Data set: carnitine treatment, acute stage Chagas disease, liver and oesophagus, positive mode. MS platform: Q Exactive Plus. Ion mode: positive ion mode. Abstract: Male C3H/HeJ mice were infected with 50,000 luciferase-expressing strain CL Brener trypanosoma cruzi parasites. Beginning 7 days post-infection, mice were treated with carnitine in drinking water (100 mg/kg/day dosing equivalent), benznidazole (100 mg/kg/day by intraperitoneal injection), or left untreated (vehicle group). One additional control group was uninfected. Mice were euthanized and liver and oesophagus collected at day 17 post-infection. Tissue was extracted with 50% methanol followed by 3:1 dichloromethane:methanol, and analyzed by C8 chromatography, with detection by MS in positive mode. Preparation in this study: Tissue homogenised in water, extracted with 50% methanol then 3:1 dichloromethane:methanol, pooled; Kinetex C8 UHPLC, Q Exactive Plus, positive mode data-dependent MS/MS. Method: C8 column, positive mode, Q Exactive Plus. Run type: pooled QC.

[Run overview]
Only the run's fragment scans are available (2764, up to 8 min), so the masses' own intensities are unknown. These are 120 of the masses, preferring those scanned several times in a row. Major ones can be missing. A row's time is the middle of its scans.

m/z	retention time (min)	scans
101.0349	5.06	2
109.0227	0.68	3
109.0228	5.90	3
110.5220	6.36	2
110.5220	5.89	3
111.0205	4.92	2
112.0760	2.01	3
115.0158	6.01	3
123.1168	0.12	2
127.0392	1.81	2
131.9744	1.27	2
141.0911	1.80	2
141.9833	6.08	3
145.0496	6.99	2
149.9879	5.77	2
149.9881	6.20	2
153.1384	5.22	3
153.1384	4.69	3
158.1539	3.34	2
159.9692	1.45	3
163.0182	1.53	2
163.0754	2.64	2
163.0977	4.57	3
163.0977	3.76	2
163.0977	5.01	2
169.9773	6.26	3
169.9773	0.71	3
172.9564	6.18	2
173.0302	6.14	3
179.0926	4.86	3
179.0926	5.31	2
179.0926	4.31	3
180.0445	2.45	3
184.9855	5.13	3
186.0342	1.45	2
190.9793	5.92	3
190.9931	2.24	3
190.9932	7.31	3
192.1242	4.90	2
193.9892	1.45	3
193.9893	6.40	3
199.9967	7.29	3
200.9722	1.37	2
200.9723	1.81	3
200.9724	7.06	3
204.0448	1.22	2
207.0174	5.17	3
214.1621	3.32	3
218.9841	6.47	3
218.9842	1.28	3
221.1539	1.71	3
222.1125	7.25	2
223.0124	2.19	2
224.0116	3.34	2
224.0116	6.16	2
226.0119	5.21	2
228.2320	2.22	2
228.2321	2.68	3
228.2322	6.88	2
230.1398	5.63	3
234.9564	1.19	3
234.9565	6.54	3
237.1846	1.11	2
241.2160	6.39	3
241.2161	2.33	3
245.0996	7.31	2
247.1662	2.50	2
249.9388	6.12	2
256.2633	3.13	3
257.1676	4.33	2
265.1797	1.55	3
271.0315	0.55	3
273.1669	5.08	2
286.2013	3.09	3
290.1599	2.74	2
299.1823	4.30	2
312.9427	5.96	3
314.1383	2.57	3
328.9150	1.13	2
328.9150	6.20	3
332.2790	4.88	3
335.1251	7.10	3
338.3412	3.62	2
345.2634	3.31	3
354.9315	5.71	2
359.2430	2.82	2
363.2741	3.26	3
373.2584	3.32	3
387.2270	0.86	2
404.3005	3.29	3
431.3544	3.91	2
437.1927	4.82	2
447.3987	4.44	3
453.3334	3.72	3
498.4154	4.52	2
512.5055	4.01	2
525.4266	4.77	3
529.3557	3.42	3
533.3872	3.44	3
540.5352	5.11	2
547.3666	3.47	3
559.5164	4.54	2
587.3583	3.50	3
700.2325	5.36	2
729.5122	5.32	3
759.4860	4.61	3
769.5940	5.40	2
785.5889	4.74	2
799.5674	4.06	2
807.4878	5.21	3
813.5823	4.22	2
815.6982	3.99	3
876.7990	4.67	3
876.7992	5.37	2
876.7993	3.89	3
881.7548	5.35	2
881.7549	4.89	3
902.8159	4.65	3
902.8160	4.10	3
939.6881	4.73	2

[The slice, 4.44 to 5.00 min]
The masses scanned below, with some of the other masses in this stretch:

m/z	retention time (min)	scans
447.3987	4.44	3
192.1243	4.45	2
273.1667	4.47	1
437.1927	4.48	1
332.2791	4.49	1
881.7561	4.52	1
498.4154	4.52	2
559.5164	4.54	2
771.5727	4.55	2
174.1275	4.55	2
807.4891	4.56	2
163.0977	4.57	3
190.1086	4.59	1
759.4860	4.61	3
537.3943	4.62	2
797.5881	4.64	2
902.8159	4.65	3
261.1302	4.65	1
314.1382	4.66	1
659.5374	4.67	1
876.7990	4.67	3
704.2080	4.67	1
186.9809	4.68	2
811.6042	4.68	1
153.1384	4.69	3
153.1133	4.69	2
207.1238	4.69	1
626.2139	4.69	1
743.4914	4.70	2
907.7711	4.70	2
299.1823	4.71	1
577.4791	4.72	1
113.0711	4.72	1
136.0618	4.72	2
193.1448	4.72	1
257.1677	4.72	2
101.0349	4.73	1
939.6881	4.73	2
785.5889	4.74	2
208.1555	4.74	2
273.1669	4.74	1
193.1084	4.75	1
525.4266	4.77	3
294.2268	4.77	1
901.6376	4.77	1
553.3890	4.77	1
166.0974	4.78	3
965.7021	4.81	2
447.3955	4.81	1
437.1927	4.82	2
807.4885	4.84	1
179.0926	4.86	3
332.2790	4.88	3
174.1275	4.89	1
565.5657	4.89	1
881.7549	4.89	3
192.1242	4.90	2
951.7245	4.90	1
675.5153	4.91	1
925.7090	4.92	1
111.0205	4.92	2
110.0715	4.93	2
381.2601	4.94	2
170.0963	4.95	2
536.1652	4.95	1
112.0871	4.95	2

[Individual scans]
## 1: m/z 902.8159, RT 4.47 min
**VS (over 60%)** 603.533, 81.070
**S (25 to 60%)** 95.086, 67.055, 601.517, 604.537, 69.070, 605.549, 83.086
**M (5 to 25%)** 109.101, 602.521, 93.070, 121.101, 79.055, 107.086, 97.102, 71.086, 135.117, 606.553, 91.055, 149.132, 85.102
[M+NH4]+ of TG 54:3, C57H104O6 (rule-based lipid annotation). Sum composition; the individual chains are not resolved.
Peak formulas, by exact mass: 605.549 C39H73O4+ | 603.533 C39H71O4+ | 601.517 C39H69O4+ | 149.132 C11H17+ | 135.117 C10H15+ | 121.101 C9H13+ | 109.101 C8H13+ | 107.086 C8H11+ | 97.102 C7H13+ | 95.086 C7H11+ | 93.070 C7H9+ | 91.055 C7H7+ | 85.102 C6H13+ | 83.086 C6H11+ | 81.070 C6H9+ | 79.055 C6H7+ | 71.086 C5H11+ | 69.070 C5H9+ | 67.055 C5H7+

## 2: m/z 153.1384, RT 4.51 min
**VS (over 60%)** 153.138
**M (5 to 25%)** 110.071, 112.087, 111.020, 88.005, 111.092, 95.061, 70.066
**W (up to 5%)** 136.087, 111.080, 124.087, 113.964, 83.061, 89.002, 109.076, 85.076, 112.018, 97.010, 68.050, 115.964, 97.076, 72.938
Composition C9H17N2+; not identified further. This scan alone may not settle the call.

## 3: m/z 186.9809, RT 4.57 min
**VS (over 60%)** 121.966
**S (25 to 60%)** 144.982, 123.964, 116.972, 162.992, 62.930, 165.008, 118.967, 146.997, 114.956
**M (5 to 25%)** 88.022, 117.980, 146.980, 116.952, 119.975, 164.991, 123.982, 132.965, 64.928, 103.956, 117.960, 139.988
Reads as inorganic or metal-containing ion. Confidence 0.80.

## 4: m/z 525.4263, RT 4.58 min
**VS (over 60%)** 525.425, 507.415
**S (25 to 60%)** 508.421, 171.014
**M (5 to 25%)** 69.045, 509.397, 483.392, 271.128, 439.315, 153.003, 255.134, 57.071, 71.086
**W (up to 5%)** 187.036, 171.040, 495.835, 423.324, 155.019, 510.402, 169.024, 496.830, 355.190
Neutral losses: H2O to 507.415. Small ions: 71.086 C5H11+, 69.045 C3H5N2+, 57.071 C4H9+. No confident formula. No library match.

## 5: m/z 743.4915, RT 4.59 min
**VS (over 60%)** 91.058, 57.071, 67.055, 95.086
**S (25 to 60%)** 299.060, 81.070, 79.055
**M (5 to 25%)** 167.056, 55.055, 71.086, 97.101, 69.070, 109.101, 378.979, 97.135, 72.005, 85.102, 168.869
Small ions: 109.101 C8H13+, 97.101 C7H13+, 95.086 C7H11+, 85.102 C6H13+, 81.070 C6H9+, 79.055 C6H7+, 71.086 C5H11+, 69.070 C5H9+, 67.055 C5H7+, 57.071 C4H9+. No confident formula. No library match.

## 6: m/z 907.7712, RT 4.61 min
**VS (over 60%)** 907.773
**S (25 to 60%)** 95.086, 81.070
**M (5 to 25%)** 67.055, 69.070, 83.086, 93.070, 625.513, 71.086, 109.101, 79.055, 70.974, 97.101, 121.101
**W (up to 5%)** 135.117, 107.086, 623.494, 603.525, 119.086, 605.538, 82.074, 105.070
Elutes with scan 1, and together they fit one molecule, C57H104O6, as [M+NH4]+ there and [M+Na]+ here. The ion is then C57H104NaO6+.
Peak formulas, by exact mass: 907.773 C57H104NaO6+ precursor | 135.117 C10H15+ | 121.101 C9H13+ | 119.086 C9H11+ | 109.101 C8H13+ | 107.086 C8H11+ | 105.070 C8H9+ | 97.101 C7H13+ | 95.086 C7H11+ | 93.070 C7H9+ | 83.086 C6H11+ | 81.070 C6H9+ | 79.055 C6H7+ | 71.086 C5H11+ | 69.070 C5H9+ | 67.055 C5H7+

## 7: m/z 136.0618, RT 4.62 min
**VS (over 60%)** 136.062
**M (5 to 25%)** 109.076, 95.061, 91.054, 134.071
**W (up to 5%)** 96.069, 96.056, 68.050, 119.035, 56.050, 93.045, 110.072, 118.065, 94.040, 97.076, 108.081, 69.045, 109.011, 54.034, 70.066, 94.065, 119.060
Composition C5H6N5+; not identified further.

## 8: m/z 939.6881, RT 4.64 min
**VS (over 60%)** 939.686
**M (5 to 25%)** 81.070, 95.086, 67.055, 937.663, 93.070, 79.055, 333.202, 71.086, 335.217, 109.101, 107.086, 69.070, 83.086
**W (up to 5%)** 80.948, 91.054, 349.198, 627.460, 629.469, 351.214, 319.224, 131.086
Small ions: 131.086 C10H11+, 109.101 C8H13+, 107.086 C8H11+, 95.086 C7H11+, 93.070 C7H9+, 91.054 C7H7+, 83.086 C6H11+, 81.070 C6H9+, 79.055 C6H7+, 71.086 C5H11+, 69.070 C5H9+, 67.055 C5H7+. Often a marker: 91.054 (benzyl or tropylium); isomers are possible. No confident formula. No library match.

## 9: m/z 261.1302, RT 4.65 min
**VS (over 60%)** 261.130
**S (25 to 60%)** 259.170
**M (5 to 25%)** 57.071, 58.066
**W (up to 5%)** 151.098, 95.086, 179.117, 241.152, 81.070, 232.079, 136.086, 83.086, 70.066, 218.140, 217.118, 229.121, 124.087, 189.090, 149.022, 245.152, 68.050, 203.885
Small ions: 151.098 C7H11N4+, 124.087 C6H10N3+, 95.086 C7H11+, 83.086 C6H11+, 81.070 C6H9+, 58.066 C3H8N+, 57.071 C4H9+. No confident formula. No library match.

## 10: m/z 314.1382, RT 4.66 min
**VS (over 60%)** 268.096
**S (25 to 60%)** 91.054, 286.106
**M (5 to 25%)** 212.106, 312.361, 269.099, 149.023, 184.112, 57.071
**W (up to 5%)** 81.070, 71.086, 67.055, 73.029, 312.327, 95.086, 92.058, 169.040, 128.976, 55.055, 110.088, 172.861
[M+H]+ of C18H19NO4: Coumarin 314, CCOC(=O)c1cc2cc3c4c(c2oc1=O)CCCN4CCC3, or an isomer much like it. Confidence 0.95. Class: Coumarins and derivatives.
Peak formulas, by exact mass: 286.106 C16H16NO4+ | 268.096 C16H14NO3+ | 212.106 C14H14NO+ | 184.112 C13H14N+ | 149.023 C8H5O3+ | 95.086 C7H11+ | 91.054 C7H7+ | 81.070 C6H9+ | 73.029 C3H5O2+ | 71.086 C5H11+ | 67.055 C5H7+ | 57.071 C4H9+
Structure candidates for C18H19NO4 [M+H]+, most likely first: Coumarin 314, CCOC(=O)c1cc2cc3c4c(c2oc1=O)CCCN4CCC3 0.40 | something else 0.60

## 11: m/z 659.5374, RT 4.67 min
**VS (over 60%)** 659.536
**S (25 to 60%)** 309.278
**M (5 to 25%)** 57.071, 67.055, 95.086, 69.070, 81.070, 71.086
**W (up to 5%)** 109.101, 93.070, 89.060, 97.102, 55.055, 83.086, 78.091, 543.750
Candidate ion formulas, none certain: C38H76O6P+, score 0.73; C45H71O3+, score 0.14. Top candidate: [M+H]+ of C38H75O6P. If C38H76O6P+: assigned product ions: 309.278 C20H37O2+, 109.101 C8H13+, 97.102 C7H13+, 95.086 C7H11+, 93.070 C7H9+, 83.086 C6H11+, 81.070 C6H9+, 71.086 C5H11+, 69.070 C5H9+, 67.055 C5H7+, 57.071 C4H9+, 55.055 C4H7+. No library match.

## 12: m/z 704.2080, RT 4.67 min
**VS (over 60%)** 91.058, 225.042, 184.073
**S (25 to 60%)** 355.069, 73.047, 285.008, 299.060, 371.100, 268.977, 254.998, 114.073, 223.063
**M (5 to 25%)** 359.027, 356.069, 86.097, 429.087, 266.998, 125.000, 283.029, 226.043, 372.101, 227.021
Reads as siloxane background ion. Confidence 0.95.

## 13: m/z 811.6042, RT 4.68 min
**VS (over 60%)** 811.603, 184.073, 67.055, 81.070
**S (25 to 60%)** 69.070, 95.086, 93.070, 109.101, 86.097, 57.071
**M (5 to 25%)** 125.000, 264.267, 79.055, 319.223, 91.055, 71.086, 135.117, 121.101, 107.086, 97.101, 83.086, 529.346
Small ions: 135.117 C10H15+, 121.101 C9H13+, 109.101 C8H13+, 107.086 C8H11+, 97.101 C7H13+, 95.086 C7H11+, 93.070 C7H9+, 91.055 C7H7+, 86.097 C5H12N+, 83.086 C6H11+, 81.070 C6H9+, 79.055 C6H7+, 71.086 C5H11+, 69.070 C5H9+, 67.055 C5H7+, 57.071 C4H9+. No confident formula. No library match.

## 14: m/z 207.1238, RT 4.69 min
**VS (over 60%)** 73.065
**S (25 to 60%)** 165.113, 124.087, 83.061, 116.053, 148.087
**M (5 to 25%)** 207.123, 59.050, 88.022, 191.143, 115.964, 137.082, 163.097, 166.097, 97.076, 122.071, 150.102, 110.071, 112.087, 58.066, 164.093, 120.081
Tentative composition C10H15N4O+. Confidence 0.86.
Peak formulas, by exact mass: 207.123 C10H15N4O+ precursor | 166.097 C8H12N3O+ | 165.113 C8H13N4+ | 163.097 C8H11N4+ | 150.102 C8H12N3+ | 148.087 C8H10N3+ | 137.082 C6H9N4+ | 124.087 C6H10N3+ | 122.071 C6H8N3+ | 120.081 C8H10N+ | 112.087 C5H10N3+ | 110.071 C5H8N3+ | 97.076 C5H9N2+ | 83.061 C4H7N2+ | 73.065 C4H9O+ | 59.050 C3H7O+ | 58.066 C3H8N+

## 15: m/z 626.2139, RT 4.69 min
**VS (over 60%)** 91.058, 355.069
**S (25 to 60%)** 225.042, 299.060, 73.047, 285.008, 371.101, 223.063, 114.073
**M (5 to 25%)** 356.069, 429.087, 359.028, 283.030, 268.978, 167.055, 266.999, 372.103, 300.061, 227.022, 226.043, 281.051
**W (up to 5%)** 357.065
Reads as siloxane background ion. Confidence 0.95.

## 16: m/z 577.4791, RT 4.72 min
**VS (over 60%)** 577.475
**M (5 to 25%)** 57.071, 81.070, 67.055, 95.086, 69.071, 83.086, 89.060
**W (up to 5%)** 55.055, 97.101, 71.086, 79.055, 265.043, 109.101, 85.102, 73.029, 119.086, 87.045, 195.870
Small ions: 119.086 C9H11+, 109.101 C8H13+, 97.101 C7H13+, 95.086 C7H11+, 89.060 C4H9O2+, 85.102 C6H13+, 83.086 C6H11+, 81.070 C6H9+, 79.055 C6H7+, 73.029 C3H5O2+, 71.086 C5H11+, 69.071 C5H9+, 67.055 C5H7+, 57.071 C4H9+, 55.055 C4H7+. Often a marker: 89.060 (polyethylene glycol unit); isomers are possible. Candidate ion formulas, none certain: C34H66NaO5+, score 0.09. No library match.

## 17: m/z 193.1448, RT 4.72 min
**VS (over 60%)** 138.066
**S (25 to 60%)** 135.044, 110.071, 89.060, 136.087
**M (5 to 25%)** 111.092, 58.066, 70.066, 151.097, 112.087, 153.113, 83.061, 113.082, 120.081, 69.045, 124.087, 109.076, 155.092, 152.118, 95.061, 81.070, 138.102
Tentative composition C10H17N4+. This spectrum alone may not be enough to confirm it. Confidence 0.63.
Peak formulas, by exact mass: 153.113 C7H13N4+ | 152.118 C8H14N3+ | 151.097 C7H11N4+ | 138.102 C7H12N3+ | 136.087 C7H10N3+ | 124.087 C6H10N3+ | 120.081 C8H10N+ | 113.082 C4H9N4+ | 112.087 C5H10N3+ | 111.092 C6H11N2+ | 110.071 C5H8N3+ | 109.076 C6H9N2+ | 95.061 C5H7N2+ | 83.061 C4H7N2+ | 81.070 C6H9+ | 70.066 C4H8N+ | 69.045 C3H5N2+ | 58.066 C3H8N+

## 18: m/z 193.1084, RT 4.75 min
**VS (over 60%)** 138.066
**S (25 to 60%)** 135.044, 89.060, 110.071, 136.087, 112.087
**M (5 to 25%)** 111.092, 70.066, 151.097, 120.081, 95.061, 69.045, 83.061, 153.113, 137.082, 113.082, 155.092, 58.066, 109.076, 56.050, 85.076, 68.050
Composition C9H13N4O+; not identified further. Another ion of the same compound would help confirm this. Confidence 0.90.
Peak formulas, by exact mass: 155.092 C6H11N4O+ | 151.097 C7H11N4+ | 138.066 C6H8N3O+ | 137.082 C6H9N4+ | 136.087 C7H10N3+ | 120.081 C8H10N+ | 113.082 C4H9N4+ | 112.087 C5H10N3+ | 111.092 C6H11N2+ | 110.071 C5H8N3+ | 109.076 C6H9N2+ | 95.061 C5H7N2+ | 85.076 C4H9N2+ | 83.061 C4H7N2+ | 70.066 C4H8N+ | 69.045 C3H5N2+ | 68.050 C4H6N+ | 58.066 C3H8N+ | 56.050 C3H6N+

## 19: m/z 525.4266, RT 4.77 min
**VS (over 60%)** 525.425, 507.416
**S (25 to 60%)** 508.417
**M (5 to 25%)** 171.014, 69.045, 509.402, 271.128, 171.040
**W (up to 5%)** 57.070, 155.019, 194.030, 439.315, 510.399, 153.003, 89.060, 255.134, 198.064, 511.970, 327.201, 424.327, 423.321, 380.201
Neutral losses: H2O to 507.416. Small ions: 171.040 C6H7N2O4+, 69.045 C3H5N2+, 57.070 C4H9+. No confident formula. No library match.

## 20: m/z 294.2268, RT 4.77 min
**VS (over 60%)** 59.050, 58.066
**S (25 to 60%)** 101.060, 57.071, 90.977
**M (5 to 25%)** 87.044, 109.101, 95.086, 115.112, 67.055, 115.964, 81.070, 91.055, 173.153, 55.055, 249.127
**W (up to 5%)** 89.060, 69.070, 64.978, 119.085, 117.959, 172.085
Tentative composition C14H32NO5+. Another ion of the same compound would help confirm this. Confidence 0.73.
Peak formulas, by exact mass: 173.153 C10H21O2+ | 119.085 C9H11+ | 115.112 C7H15O+ | 109.101 C8H13+ | 101.060 C5H9O2+ | 95.086 C7H11+ | 91.055 C7H7+ | 89.060 C4H9O2+ | 87.044 C4H7O2+ | 81.070 C6H9+ | 69.070 C5H9+ | 67.055 C5H7+ | 59.050 C3H7O+ | 57.071 C4H9+ | 55.055 C4H7+

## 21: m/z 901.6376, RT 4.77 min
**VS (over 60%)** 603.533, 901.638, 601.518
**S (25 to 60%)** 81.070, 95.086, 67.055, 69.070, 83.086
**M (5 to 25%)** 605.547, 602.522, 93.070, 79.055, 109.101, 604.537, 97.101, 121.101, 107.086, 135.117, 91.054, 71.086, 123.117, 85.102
Small ions: 135.117 C10H15+, 123.117 C9H15+, 121.101 C9H13+, 109.101 C8H13+, 107.086 C8H11+, 97.101 C7H13+, 95.086 C7H11+, 93.070 C7H9+, 91.054 C7H7+, 85.102 C6H13+, 83.086 C6H11+, 81.070 C6H9+, 79.055 C6H7+, 71.086 C5H11+, 69.070 C5H9+, 67.055 C5H7+. No confident formula. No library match.

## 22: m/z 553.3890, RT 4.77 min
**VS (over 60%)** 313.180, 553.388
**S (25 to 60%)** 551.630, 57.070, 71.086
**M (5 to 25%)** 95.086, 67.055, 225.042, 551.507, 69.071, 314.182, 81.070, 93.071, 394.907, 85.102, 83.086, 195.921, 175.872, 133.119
Small ions: 95.086 C7H11+, 85.102 C6H13+, 83.086 C6H11+, 81.070 C6H9+, 71.086 C5H11+, 69.071 C5H9+, 67.055 C5H7+, 57.070 C4H9+. No confident formula. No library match.

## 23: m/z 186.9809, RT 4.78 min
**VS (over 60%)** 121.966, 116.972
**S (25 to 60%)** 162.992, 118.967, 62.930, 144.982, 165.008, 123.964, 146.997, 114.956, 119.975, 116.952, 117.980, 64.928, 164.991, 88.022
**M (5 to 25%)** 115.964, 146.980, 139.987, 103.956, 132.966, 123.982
Reads as inorganic or metal-containing ion. Confidence 0.80.

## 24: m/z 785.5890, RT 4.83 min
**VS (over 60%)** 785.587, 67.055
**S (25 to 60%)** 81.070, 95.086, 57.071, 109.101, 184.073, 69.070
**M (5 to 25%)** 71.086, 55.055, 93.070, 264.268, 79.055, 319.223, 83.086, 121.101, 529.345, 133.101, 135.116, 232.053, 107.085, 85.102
Small ions: 135.116 C10H15+, 133.101 C10H13+, 121.101 C9H13+, 109.101 C8H13+, 107.085 C8H11+, 95.086 C7H11+, 93.070 C7H9+, 85.102 C6H13+, 83.086 C6H11+, 81.070 C6H9+, 79.055 C6H7+, 71.086 C5H11+, 69.070 C5H9+, 67.055 C5H7+, 57.071 C4H9+, 55.055 C4H7+. No confident formula. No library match.

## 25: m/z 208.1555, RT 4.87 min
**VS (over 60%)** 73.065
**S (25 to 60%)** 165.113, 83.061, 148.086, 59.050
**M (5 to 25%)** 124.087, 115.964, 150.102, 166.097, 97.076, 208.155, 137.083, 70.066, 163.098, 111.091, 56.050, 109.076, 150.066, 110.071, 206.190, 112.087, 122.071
Neutral losses: C2H7N to 163.098. Small ions: 150.102 C8H12N3+, 148.086 C8H10N3+, 124.087 C6H10N3+, 122.071 C6H8N3+, 112.087 C5H10N3+, 111.091 C6H11N2+, 110.071 C5H8N3+, 109.076 C6H9N2+, 97.076 C5H9N2+, 83.061 C4H7N2+, 73.065 C4H9O+, 59.050 C3H7O+. No confident formula. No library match.

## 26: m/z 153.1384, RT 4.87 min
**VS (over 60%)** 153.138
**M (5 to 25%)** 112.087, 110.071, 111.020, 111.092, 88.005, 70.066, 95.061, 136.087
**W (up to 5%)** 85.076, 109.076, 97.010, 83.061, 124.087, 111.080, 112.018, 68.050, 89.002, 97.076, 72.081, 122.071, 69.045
Composition C9H17N2+; not identified further. This scan alone may not settle the call.

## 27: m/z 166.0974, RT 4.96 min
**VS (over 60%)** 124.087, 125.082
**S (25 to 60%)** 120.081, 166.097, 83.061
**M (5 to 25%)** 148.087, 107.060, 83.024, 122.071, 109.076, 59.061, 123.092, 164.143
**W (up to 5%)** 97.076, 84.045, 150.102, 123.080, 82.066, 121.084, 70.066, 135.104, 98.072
Likely formula C8H11N3O ([M+H]+, ion C8H12N3O+). Confidence 0.85.
Peak formulas, by exact mass: 166.097 C8H12N3O+ precursor | 148.087 C8H10N3+ | 124.087 C6H10N3+ | 123.092 C7H11N2+ | 122.071 C6H8N3+ | 109.076 C6H9N2+ | 107.060 C6H7N2+ | 97.076 C5H9N2+ | 84.045 C4H6NO+ | 83.061 C4H7N2+ | 83.024 C3H3N2O+ | 82.066 C5H8N+ | 70.066 C4H8N+ | 59.061 C2H7N2+
Structure candidates for C8H11N3O [M+H]+, most likely first: N-(2,5-dimethylpyrimidin-4-yl)acetamide, CC(=O)Nc1nc(C)ncc1C (in silico) 0.09 | CC(=O)Nc1cnc(C)nc1C (in silico) 0.04 | CC(=O)Nc1nc(C)cnc1C (in silico) 0.04 | something else 0.83

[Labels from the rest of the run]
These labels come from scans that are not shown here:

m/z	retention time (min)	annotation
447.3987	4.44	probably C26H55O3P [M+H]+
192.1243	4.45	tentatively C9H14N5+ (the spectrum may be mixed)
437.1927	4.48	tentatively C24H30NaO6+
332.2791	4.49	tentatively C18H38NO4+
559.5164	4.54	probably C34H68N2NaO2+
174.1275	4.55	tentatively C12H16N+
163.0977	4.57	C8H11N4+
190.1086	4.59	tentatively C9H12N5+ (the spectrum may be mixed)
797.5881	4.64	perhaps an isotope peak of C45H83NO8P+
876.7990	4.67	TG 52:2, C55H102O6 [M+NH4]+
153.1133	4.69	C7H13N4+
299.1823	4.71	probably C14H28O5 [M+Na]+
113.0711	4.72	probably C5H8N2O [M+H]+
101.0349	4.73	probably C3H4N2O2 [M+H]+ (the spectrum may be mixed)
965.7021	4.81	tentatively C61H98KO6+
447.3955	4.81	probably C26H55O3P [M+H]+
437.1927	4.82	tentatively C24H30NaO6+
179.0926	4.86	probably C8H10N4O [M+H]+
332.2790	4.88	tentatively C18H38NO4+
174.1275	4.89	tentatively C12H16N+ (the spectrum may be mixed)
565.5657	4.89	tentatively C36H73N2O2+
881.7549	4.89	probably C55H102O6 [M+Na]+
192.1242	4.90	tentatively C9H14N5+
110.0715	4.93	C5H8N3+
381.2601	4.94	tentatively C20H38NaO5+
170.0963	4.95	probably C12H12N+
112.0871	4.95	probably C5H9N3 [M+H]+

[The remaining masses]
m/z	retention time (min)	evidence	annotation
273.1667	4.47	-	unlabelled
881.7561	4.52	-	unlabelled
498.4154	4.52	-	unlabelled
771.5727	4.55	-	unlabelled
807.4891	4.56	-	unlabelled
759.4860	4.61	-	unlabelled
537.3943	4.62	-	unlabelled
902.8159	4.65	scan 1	TG 54:3, C57H104O6 [M+NH4]+
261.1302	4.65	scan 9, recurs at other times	unlabelled (perhaps background, or a peak's tail)
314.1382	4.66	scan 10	Coumarin 314 or an isomer, C18H19NO4 [M+H]+, usually a lab contaminant
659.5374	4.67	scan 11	unlabelled
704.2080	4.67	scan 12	probably a siloxane background ion
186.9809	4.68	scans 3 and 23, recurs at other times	probably an inorganic or metal-containing ion (perhaps background, or a peak's tail)
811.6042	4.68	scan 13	unlabelled
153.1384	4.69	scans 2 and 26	probably C9H17N2+
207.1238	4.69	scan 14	tentatively C10H15N4O+
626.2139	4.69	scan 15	probably a siloxane background ion
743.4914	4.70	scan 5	unlabelled
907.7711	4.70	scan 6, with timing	probably [M+Na]+ of the molecule that gives 902.8159 (TG 54:3)
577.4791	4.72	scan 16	unlabelled
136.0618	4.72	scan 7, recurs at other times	probably C5H6N5+ (perhaps background, or a peak's tail)
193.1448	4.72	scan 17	tentatively C10H17N4+
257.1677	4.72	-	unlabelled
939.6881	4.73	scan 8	unlabelled
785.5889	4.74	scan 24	unlabelled
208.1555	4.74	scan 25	unlabelled
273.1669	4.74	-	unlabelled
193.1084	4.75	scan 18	probably C9H13N4O+
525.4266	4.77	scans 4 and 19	unlabelled
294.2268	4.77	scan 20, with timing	probably [M+NH4]+ of the molecule that gives 299.1823 (C14H28O5)
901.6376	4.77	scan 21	unlabelled
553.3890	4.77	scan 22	unlabelled
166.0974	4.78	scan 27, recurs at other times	probably C8H11N3O [M+H]+ (perhaps background, or a peak's tail)
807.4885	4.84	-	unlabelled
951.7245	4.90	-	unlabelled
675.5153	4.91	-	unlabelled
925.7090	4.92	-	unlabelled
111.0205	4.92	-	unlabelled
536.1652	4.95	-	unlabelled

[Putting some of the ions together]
- At 4.65 min, 2 masses probably come from one molecule, TG 54:3 (C57H104O6): 902.8159 [M+NH4]+ and 907.7711 [M+Na]+.
- At 4.71 min, 2 masses probably come from one molecule, C14H28O5: 299.1823 [M+Na]+ and 294.2268 [M+NH4]+.